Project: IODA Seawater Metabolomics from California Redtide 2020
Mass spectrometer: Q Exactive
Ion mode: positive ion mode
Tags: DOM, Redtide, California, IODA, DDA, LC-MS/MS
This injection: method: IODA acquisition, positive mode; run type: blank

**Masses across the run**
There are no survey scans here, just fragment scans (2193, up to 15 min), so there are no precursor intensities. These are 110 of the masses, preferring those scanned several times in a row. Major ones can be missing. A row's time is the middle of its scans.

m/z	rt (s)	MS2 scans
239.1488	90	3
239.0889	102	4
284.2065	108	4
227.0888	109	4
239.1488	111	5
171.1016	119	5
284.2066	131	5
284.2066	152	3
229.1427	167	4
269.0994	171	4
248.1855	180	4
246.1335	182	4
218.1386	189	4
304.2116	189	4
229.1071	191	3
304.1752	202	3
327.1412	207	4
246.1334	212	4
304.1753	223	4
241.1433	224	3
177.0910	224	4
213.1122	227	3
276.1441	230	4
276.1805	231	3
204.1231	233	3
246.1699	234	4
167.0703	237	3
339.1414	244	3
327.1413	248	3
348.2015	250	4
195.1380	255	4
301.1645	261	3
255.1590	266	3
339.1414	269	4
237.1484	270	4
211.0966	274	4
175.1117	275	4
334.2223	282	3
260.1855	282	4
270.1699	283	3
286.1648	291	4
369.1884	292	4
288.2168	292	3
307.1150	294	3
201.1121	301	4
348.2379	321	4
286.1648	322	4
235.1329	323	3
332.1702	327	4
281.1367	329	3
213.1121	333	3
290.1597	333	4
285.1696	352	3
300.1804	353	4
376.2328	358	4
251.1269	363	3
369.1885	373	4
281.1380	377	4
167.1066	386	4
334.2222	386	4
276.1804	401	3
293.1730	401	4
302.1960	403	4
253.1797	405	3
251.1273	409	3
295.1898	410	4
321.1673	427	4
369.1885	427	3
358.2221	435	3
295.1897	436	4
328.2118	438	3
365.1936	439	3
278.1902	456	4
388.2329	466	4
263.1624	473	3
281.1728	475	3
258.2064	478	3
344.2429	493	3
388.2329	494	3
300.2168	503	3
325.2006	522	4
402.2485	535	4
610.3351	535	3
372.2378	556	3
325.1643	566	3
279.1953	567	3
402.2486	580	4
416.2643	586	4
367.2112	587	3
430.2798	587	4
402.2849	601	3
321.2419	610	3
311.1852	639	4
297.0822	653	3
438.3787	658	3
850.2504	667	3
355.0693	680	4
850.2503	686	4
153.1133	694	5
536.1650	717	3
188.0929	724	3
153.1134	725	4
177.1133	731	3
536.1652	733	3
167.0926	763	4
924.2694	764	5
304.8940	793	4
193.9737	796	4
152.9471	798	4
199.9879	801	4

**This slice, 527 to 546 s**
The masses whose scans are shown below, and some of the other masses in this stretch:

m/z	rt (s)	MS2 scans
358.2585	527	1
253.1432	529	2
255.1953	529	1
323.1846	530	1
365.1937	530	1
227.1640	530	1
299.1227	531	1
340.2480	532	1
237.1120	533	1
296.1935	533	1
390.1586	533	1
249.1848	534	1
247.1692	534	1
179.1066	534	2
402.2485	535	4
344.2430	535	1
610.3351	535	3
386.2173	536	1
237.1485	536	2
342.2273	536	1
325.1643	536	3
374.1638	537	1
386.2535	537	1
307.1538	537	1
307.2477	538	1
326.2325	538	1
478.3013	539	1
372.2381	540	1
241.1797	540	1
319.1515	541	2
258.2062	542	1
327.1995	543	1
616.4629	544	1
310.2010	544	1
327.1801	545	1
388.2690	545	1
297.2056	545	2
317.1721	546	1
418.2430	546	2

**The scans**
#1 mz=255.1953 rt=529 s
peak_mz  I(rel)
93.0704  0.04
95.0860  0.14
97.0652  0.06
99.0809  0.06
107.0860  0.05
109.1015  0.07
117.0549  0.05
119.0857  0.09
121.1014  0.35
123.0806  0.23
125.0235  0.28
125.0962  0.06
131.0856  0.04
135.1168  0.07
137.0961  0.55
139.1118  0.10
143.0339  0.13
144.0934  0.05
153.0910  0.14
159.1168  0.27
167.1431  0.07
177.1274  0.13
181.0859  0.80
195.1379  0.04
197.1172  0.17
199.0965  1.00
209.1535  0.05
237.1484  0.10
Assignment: Ion C15H27O3+, likely [M+H]+ of C15H26O3; structure open.

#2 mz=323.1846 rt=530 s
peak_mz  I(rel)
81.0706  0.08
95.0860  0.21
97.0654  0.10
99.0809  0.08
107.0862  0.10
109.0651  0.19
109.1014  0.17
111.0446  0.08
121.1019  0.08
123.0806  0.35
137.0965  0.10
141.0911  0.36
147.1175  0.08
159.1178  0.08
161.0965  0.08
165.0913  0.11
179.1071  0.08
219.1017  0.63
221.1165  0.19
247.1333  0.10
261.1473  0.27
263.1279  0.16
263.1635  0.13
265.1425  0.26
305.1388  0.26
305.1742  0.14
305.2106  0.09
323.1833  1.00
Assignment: Precursor loses H2O to 305.1742, C2H4O2 to 263.1635. Tentative formulas, best first: C18H27O5+, score 0.83. Top candidate: [M+H]+ of C18H26O5. If C18H27O5+: fragment formulas: 305.1742 C18H25O4+, 263.1635 C16H23O3+, 263.1279 C15H19O4+, 247.1333 C15H19O3+, 221.1165 C13H17O3+, 219.1017 C13H15O3+, 179.1071 C11H15O2+, 165.0913 C10H13O2+, 161.0965 C11H13O+, 159.1178 C12H15+, 147.1175 C11H15+, 141.0911 C8H13O2+, 111.0446 C6H7O2+, 109.1014 C8H13+, 109.0651 C7H9O+, 107.0862 C8H11+, 99.0809 C6H11O+, 97.0654 C6H9O+, 95.0860 C7H11+, 81.0706 C6H9+. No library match. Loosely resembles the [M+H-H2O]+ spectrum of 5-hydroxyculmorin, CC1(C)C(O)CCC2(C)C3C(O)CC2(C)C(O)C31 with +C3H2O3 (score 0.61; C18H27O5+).

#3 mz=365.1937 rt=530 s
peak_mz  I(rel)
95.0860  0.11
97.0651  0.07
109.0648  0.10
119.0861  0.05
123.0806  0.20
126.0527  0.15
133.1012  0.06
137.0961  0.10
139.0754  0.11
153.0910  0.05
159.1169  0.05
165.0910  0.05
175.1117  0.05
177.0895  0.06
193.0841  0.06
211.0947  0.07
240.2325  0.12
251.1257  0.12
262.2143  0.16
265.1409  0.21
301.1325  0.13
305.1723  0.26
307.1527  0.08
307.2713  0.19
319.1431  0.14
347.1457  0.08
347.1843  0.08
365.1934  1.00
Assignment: Best ion formula, uncertain: C18H30NaO6+.
Structure candidates for C18H30O6 [M+Na]+, most likely first: 0.04 C=C(CCC(O)COC(C)=O)C(C)(C)CCC(=O)C(C)OC(C)=O (in silico); 0.03 CC(=O)OC1CC2(C)C(OC(C)=O)C(C)(O)CCC2C(C)(C)C1O; 0.03 C=C(CCC(COC(C)=O)OC(C)=O)C(C)(C)CCC(=O)C(C)O (in silico); 0.90 other
Annotated peaks: 365.1934 = precursor; 347.1843 = C18H28NaO5+; 307.1527 = C15H24NaO5+; 305.1723 = C16H26NaO4+; 265.1409 = C13H22NaO4+; 251.1257 = C12H20NaO4+; 211.0947 = C9H16NaO4+; 193.0841 = C9H14NaO3+; 177.0895 = C9H14NaO2+; 175.1117 = C12H15O+; 165.0910 = C10H13O2+; 159.1169 = C12H15+; 153.0910 = C9H13O2+; 139.0754 = C8H11O2+; 133.1012 = C10H13+; 119.0861 = C9H11+; 109.0648 = C7H9O+; 97.0651 = C6H9O+; 95.0860 = C7H11+

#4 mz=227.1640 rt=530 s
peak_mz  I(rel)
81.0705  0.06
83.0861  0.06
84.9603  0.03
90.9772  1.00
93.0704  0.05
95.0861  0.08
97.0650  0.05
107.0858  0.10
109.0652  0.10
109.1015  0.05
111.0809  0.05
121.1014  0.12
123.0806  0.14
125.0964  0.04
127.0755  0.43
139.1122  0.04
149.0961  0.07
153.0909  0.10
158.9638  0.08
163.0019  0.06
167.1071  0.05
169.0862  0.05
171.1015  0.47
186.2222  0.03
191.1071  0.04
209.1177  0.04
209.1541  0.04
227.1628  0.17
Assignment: Ion C13H23O3+, likely [M+H]+ of C13H22O3; structure open.
Annotated peaks: 227.1628 = precursor; 209.1541 = C13H21O2+; 171.1015 = C9H15O3+; 169.0862 = C9H13O3+; 167.1071 = C10H15O2+; 153.0909 = C9H13O2+; 149.0961 = C10H13O+; 139.1122 = C9H15O+; 127.0755 = C7H11O2+; 111.0809 = C7H11O+; 109.1015 = C8H13+; 109.0652 = C7H9O+; 107.0858 = C8H11+; 97.0650 = C6H9O+; 95.0861 = C7H11+; 93.0704 = C7H9+; 83.0861 = C6H11+; 81.0705 = C6H9+

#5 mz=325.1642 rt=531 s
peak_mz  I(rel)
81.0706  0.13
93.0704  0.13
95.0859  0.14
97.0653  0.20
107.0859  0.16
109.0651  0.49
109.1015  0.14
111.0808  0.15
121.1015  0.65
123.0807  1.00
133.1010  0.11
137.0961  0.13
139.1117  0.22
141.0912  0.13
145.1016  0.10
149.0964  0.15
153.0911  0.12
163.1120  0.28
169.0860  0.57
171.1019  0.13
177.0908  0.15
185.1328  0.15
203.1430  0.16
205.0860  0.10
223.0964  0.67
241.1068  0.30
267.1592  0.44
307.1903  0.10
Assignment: Composition C17H25O6+; not identified further.
Annotated peaks: 267.1592 = C15H23O4+; 241.1068 = C12H17O5+; 223.0964 = C12H15O4+; 205.0860 = C12H13O3+; 203.1430 = C14H19O+; 185.1328 = C14H17+; 177.0908 = C11H13O2+; 171.1019 = C9H15O3+; 169.0860 = C9H13O3+; 163.1120 = C11H15O+; 153.0911 = C9H13O2+; 149.0964 = C10H13O+; 145.1016 = C11H13+; 141.0912 = C8H13O2+; 139.1117 = C9H15O+; 133.1010 = C10H13+; 111.0808 = C7H11O+; 109.1015 = C8H13+; 109.0651 = C7H9O+; 107.0859 = C8H11+; 97.0653 = C6H9O+; 95.0859 = C7H11+; 93.0704 = C7H9+; 81.0706 = C6H9+

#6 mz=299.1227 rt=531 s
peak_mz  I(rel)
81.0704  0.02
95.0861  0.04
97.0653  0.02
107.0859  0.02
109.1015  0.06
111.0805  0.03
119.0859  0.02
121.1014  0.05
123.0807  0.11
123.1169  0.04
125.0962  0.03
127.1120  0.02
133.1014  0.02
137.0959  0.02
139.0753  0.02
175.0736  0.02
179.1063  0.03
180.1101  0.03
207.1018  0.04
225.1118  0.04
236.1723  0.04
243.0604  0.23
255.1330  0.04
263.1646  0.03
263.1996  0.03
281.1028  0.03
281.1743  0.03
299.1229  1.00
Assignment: Precursor loses CO2 to 255.1330, C4H8 to 243.0604. By mass alone: 133.1014 C10H13+, 119.0859 C9H11+, 109.1015 C8H13+, 107.0859 C8H11+, 95.0861 C7H11+, 81.0704 C6H9+. Tentative formulas, best first: C13H19N2O6+, score 0.08. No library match.

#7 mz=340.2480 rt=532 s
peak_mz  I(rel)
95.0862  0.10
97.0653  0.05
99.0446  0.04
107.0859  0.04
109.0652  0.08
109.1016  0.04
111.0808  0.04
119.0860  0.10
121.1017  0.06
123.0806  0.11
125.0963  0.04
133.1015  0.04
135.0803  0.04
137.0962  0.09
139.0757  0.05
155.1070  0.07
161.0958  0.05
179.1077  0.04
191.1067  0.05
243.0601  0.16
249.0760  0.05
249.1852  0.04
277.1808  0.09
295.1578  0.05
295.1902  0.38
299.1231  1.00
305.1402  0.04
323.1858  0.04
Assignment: Ion C19H34NO4+, likely [M+NH4]+ of C19H30O4; structure open. Some main peaks are unassigned, so the spectrum may be mixed.

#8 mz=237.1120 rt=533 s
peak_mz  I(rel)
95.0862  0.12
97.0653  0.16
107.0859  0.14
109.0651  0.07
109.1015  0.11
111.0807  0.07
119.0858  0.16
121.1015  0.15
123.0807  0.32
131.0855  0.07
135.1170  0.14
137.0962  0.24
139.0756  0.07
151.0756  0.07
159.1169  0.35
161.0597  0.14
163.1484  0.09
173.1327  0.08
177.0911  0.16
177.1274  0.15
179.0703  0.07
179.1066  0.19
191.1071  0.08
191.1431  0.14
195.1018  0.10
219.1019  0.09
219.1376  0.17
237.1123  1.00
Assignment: Composition C13H17O4+; not identified further.
Annotated peaks: 237.1123 = precursor; 219.1019 = C13H15O3+; 195.1018 = C11H15O3+; 191.1071 = C12H15O2+; 179.1066 = C11H15O2+; 179.0703 = C10H11O3+; 177.0911 = C11H13O2+; 161.0597 = C10H9O2+; 159.1169 = C12H15+; 151.0756 = C9H11O2+; 139.0756 = C8H11O2+; 135.1170 = C10H15+; 131.0855 = C10H11+; 119.0858 = C9H11+; 111.0807 = C7H11O+; 109.1015 = C8H13+; 109.0651 = C7H9O+; 107.0859 = C8H11+; 97.0653 = C6H9O+; 95.0862 = C7H11+

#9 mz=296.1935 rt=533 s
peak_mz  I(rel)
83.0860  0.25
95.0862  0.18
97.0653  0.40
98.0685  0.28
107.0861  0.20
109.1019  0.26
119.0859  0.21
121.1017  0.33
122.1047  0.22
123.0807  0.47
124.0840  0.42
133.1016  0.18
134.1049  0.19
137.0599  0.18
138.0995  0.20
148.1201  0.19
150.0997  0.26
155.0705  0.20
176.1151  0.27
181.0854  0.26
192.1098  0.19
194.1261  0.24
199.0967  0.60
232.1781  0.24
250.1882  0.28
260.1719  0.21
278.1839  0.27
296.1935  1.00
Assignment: Precursor loses H2O to 278.1839, 2 H2O to 260.1719, CH2O2 to 250.1882, CH2O2 + H2O to 232.1781. By mass alone: 109.1019 C8H13+, 95.0862 C7H11+, 83.0860 C6H11+. No formula scored well. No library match.

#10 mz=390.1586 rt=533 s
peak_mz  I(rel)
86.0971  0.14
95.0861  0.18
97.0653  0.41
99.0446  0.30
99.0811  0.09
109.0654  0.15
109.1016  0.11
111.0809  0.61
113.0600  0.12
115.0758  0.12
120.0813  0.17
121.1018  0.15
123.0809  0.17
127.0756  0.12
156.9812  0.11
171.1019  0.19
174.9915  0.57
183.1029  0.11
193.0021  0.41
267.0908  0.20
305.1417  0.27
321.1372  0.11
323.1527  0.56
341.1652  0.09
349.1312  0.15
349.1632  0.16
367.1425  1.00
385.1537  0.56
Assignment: By mass alone: 120.0813 C8H10N+, 109.1016 C8H13+, 99.0811 C6H11O+, 97.0653 C6H9O+, 95.0861 C7H11+, 86.0971 C5H12N+. Commonly read as 120.0813 (phenylalanine immonium), though other structures fit. No formula scored well. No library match.

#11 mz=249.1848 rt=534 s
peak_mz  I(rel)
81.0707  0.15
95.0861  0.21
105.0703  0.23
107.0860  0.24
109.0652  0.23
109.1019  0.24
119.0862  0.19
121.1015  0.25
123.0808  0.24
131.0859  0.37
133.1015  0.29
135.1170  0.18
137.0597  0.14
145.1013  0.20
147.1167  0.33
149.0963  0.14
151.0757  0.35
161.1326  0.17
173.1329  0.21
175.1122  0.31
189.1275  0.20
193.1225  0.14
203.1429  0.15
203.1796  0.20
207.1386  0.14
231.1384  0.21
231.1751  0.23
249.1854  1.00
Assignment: Composition C16H25O2+; not identified further.
Annotated peaks: 249.1854 = precursor; 231.1751 = C16H23O+; 207.1386 = C13H19O2+; 203.1796 = C15H23+; 203.1429 = C14H19O+; 193.1225 = C12H17O2+; 189.1275 = C13H17O+; 175.1122 = C12H15O+; 173.1329 = C13H17+; 161.1326 = C12H17+; 151.0757 = C9H11O2+; 149.0963 = C10H13O+; 147.1167 = C11H15+; 145.1013 = C11H13+; 137.0597 = C8H9O2+; 135.1170 = C10H15+; 133.1015 = C10H13+; 131.0859 = C10H11+; 119.0862 = C9H11+; 109.1019 = C8H13+; 109.0652 = C7H9O+; 107.0860 = C8H11+; 105.0703 = C8H9+; 95.0861 = C7H11+; 81.0707 = C6H9+

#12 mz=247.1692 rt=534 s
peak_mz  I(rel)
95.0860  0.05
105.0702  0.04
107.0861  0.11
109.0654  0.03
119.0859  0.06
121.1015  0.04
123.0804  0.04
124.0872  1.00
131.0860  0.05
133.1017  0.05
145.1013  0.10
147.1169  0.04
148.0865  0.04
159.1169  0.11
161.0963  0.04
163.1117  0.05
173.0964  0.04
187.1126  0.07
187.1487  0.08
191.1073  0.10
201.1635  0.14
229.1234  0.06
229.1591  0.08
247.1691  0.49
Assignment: Best ion formula, uncertain: C16H23O2+. This ion alone may not settle the call.

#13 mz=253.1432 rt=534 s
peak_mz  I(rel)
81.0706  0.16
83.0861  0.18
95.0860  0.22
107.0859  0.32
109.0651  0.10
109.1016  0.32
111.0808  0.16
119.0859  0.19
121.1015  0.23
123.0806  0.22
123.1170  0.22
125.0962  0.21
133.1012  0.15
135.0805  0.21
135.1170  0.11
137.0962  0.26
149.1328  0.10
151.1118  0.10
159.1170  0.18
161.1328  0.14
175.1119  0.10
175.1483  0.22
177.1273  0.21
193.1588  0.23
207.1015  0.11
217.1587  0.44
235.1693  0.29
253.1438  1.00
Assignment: Composition C14H21O4+; not identified further. A better scan would help confirm this.
Annotated peaks: 253.1438 = precursor; 207.1015 = C12H15O3+; 177.1273 = C12H17O+; 175.1483 = C13H19+; 175.1119 = C12H15O+; 161.1328 = C12H17+; 159.1170 = C12H15+; 151.1118 = C10H15O+; 149.1328 = C11H17+; 135.1170 = C10H15+; 135.0805 = C9H11O+; 133.1012 = C10H13+; 125.0962 = C8H13O+; 123.1170 = C9H15+; 119.0859 = C9H11+; 111.0808 = C7H11O+; 109.1016 = C8H13+; 109.0651 = C7H9O+; 107.0859 = C8H11+; 95.0860 = C7H11+; 83.0861 = C6H11+; 81.0706 = C6H9+

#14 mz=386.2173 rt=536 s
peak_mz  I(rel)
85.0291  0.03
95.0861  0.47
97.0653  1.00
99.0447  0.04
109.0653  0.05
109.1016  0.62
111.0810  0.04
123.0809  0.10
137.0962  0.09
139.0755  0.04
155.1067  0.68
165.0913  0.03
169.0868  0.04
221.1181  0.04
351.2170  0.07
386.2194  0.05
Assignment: Best ion formula, uncertain: C19H32NO7+.
Annotated peaks: 386.2194 = precursor; 221.1181 = C13H17O3+; 155.1067 = C9H15O2+; 139.0755 = C8H11O2+; 109.1016 = C8H13+; 109.0653 = C7H9O+; 97.0653 = C6H9O+; 95.0861 = C7H11+

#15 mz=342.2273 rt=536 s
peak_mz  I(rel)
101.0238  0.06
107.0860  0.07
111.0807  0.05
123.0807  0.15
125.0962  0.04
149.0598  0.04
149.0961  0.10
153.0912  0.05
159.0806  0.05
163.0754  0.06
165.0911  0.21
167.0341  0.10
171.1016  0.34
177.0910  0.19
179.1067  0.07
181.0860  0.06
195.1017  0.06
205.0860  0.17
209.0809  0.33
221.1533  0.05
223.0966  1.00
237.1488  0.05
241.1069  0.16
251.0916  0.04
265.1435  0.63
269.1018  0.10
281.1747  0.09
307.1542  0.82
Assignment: Best ion formula, uncertain: C18H32NO5+. Some main peaks are unassigned, so the spectrum may be mixed.

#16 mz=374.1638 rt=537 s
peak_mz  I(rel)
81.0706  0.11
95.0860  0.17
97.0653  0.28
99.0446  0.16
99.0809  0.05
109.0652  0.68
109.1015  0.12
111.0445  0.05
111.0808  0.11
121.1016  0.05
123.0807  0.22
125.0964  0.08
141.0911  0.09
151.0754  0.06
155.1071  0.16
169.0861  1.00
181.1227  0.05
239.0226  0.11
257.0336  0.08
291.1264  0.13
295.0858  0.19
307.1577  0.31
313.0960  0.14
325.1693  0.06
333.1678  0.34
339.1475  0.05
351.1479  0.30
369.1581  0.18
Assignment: By mass alone: 109.1015 C8H13+, 95.0860 C7H11+, 81.0706 C6H9+. No formula scored well. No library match.

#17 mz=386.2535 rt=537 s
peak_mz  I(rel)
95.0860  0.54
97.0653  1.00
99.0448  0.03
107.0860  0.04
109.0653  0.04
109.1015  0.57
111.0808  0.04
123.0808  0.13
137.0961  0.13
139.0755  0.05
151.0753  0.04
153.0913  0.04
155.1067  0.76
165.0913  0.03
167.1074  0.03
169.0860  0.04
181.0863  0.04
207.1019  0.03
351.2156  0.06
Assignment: Ion C20H36NO6+, likely [M+NH4]+ of C20H32O6; structure open.
Annotated peaks: 351.2156 = C20H31O5+; 181.0863 = C10H13O3+; 155.1067 = C9H15O2+; 139.0755 = C8H11O2+; 111.0808 = C7H11O+; 109.1015 = C8H13+; 109.0653 = C7H9O+; 97.0653 = C6H9O+; 95.0860 = C7H11+

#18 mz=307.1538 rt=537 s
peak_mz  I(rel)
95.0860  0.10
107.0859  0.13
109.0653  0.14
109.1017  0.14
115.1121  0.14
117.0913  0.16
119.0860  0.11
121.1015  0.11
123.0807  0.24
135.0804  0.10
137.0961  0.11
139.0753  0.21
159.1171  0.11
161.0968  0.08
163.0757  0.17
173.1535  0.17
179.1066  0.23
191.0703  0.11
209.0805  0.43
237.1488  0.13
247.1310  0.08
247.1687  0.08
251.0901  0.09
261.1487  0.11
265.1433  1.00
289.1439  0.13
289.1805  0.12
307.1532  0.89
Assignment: Composition C17H23O5+; not identified further.
Annotated peaks: 307.1532 = precursor; 289.1439 = C17H21O4+; 265.1433 = C15H21O4+; 261.1487 = C16H21O3+; 237.1488 = C14H21O3+; 209.0805 = C11H13O4+; 191.0703 = C11H11O3+; 179.1066 = C11H15O2+; 163.0757 = C10H11O2+; 161.0968 = C11H13O+; 159.1171 = C12H15+; 139.0753 = C8H11O2+; 135.0804 = C9H11O+; 119.0860 = C9H11+; 117.0913 = C6H13O2+; 115.1121 = C7H15O+; 109.1017 = C8H13+; 109.0653 = C7H9O+; 107.0859 = C8H11+; 95.0860 = C7H11+

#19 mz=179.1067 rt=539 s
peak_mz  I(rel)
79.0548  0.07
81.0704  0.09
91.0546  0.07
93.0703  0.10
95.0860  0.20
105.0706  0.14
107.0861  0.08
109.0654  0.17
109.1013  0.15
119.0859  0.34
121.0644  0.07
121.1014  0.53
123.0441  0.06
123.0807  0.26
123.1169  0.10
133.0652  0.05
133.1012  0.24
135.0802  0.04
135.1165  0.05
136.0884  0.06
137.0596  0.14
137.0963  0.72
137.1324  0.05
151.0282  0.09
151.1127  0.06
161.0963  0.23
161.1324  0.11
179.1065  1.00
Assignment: Composition C11H15O2+; not identified further. Class: Organooxygen compounds.
Annotated peaks: 179.1065 = precursor; 161.0963 = C11H13O+; 151.1127 = C10H15O+; 137.0596 = C8H9O2+; 135.1165 = C10H15+; 135.0802 = C9H11O+; 133.1012 = C10H13+; 133.0652 = C9H9O+; 123.1169 = C9H15+; 123.0441 = C7H7O2+; 121.0644 = C8H9O+; 119.0859 = C9H11+; 109.1013 = C8H13+; 109.0654 = C7H9O+; 107.0861 = C8H11+; 105.0706 = C8H9+; 95.0860 = C7H11+; 93.0703 = C7H9+; 91.0546 = C7H7+; 81.0704 = C6H9+; 79.0548 = C6H7+

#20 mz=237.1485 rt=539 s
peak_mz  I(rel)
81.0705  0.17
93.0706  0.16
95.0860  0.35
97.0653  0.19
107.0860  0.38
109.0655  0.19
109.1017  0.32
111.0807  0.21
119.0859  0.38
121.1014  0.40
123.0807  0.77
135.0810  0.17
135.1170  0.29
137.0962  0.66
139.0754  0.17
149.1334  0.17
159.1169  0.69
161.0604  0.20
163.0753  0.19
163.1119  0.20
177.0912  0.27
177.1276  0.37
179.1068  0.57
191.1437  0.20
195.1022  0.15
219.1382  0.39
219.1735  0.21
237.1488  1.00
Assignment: Composition C14H21O3+; not identified further.
Annotated peaks: 237.1488 = precursor; 219.1382 = C14H19O2+; 195.1022 = C11H15O3+; 191.1437 = C13H19O+; 179.1068 = C11H15O2+; 177.1276 = C12H17O+; 177.0912 = C11H13O2+; 163.1119 = C11H15O+; 163.0753 = C10H11O2+; 159.1169 = C12H15+; 149.1334 = C11H17+; 139.0754 = C8H11O2+; 135.1170 = C10H15+; 135.0810 = C9H11O+; 119.0859 = C9H11+; 111.0807 = C7H11O+; 109.1017 = C8H13+; 109.0655 = C7H9O+; 107.0860 = C8H11+; 97.0653 = C6H9O+; 95.0860 = C7H11+; 93.0706 = C7H9+; 81.0705 = C6H9+

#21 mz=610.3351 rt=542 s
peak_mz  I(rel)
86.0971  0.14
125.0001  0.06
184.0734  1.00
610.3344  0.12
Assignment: A weak lead: PS 22:1;O, C28H52NO11P, [M+H]+. A better scan would help confirm this.
Annotated peaks: 610.3344 = precursor; 184.0734 = C5H15NO4P+; 125.0001 = C2H6O4P+; 86.0971 = C5H12N+

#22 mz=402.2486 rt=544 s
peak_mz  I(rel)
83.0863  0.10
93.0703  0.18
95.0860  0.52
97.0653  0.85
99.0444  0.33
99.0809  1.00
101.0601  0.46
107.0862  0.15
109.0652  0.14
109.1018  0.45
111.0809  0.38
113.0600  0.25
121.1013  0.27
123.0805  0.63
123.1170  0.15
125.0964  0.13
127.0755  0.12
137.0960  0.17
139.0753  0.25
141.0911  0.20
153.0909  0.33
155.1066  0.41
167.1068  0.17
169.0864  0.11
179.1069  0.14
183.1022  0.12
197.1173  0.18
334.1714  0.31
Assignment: Best ion formula, uncertain: C20H36NO7+.
Annotated peaks: 197.1173 = C11H17O3+; 183.1022 = C10H15O3+; 179.1069 = C11H15O2+; 169.0864 = C9H13O3+; 167.1068 = C10H15O2+; 155.1066 = C9H15O2+; 153.0909 = C9H13O2+; 141.0911 = C8H13O2+; 139.0753 = C8H11O2+; 127.0755 = C7H11O2+; 125.0964 = C8H13O+; 123.1170 = C9H15+; 113.0600 = C6H9O2+; 111.0809 = C7H11O+; 109.1018 = C8H13+; 109.0652 = C7H9O+; 107.0862 = C8H11+; 101.0601 = C5H9O2+; 99.0809 = C6H11O+; 99.0444 = C5H7O2+; 97.0653 = C6H9O+; 95.0860 = C7H11+; 93.0703 = C7H9+; 83.0863 = C6H11+

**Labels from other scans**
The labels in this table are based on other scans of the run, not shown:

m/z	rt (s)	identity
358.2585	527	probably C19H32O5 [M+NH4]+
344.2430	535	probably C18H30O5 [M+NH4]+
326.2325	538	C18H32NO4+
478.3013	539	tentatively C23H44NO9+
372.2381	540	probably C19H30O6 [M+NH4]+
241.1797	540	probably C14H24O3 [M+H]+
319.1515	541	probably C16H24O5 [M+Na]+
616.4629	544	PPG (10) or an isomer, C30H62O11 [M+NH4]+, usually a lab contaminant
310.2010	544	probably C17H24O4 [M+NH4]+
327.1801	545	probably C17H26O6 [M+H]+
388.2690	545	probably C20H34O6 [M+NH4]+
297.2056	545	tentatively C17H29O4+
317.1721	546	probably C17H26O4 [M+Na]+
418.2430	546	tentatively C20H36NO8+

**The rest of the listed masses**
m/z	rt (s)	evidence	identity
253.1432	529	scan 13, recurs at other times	probably C14H21O4+ (perhaps background, or a peak's tail)
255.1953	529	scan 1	probably C15H26O3 [M+H]+
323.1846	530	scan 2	unknown
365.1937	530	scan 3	tentatively C18H30NaO6+
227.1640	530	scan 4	probably C13H22O3 [M+H]+
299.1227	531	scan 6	unknown
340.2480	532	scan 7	probably C19H30O4 [M+NH4]+ (the spectrum may be mixed)
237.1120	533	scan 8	C13H17O4+
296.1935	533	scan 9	unknown
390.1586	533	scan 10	unknown
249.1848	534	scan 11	C16H25O2+
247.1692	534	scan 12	tentatively C16H23O2+
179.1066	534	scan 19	C11H15O2+
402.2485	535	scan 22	tentatively C20H36NO7+
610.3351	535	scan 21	tentatively PS 22:1;O, C28H52NO11P [M+H]+
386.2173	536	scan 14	tentatively C19H32NO7+
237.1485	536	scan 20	C14H21O3+
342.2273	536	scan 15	tentatively C18H32NO5+ (the spectrum may be mixed)
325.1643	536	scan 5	C17H25O6+
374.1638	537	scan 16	unknown
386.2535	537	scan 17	probably C20H32O6 [M+NH4]+
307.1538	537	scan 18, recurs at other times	C17H23O5+ (perhaps background, or a peak's tail)
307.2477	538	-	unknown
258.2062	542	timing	probably [M+NH4]+ of the molecule that gives 241.1797 (C14H24O3)
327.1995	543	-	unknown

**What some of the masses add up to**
- At 540 s, 2 masses probably come from one molecule, C14H24O3: 241.1797 [M+H]+ and 258.2062 [M+NH4]+.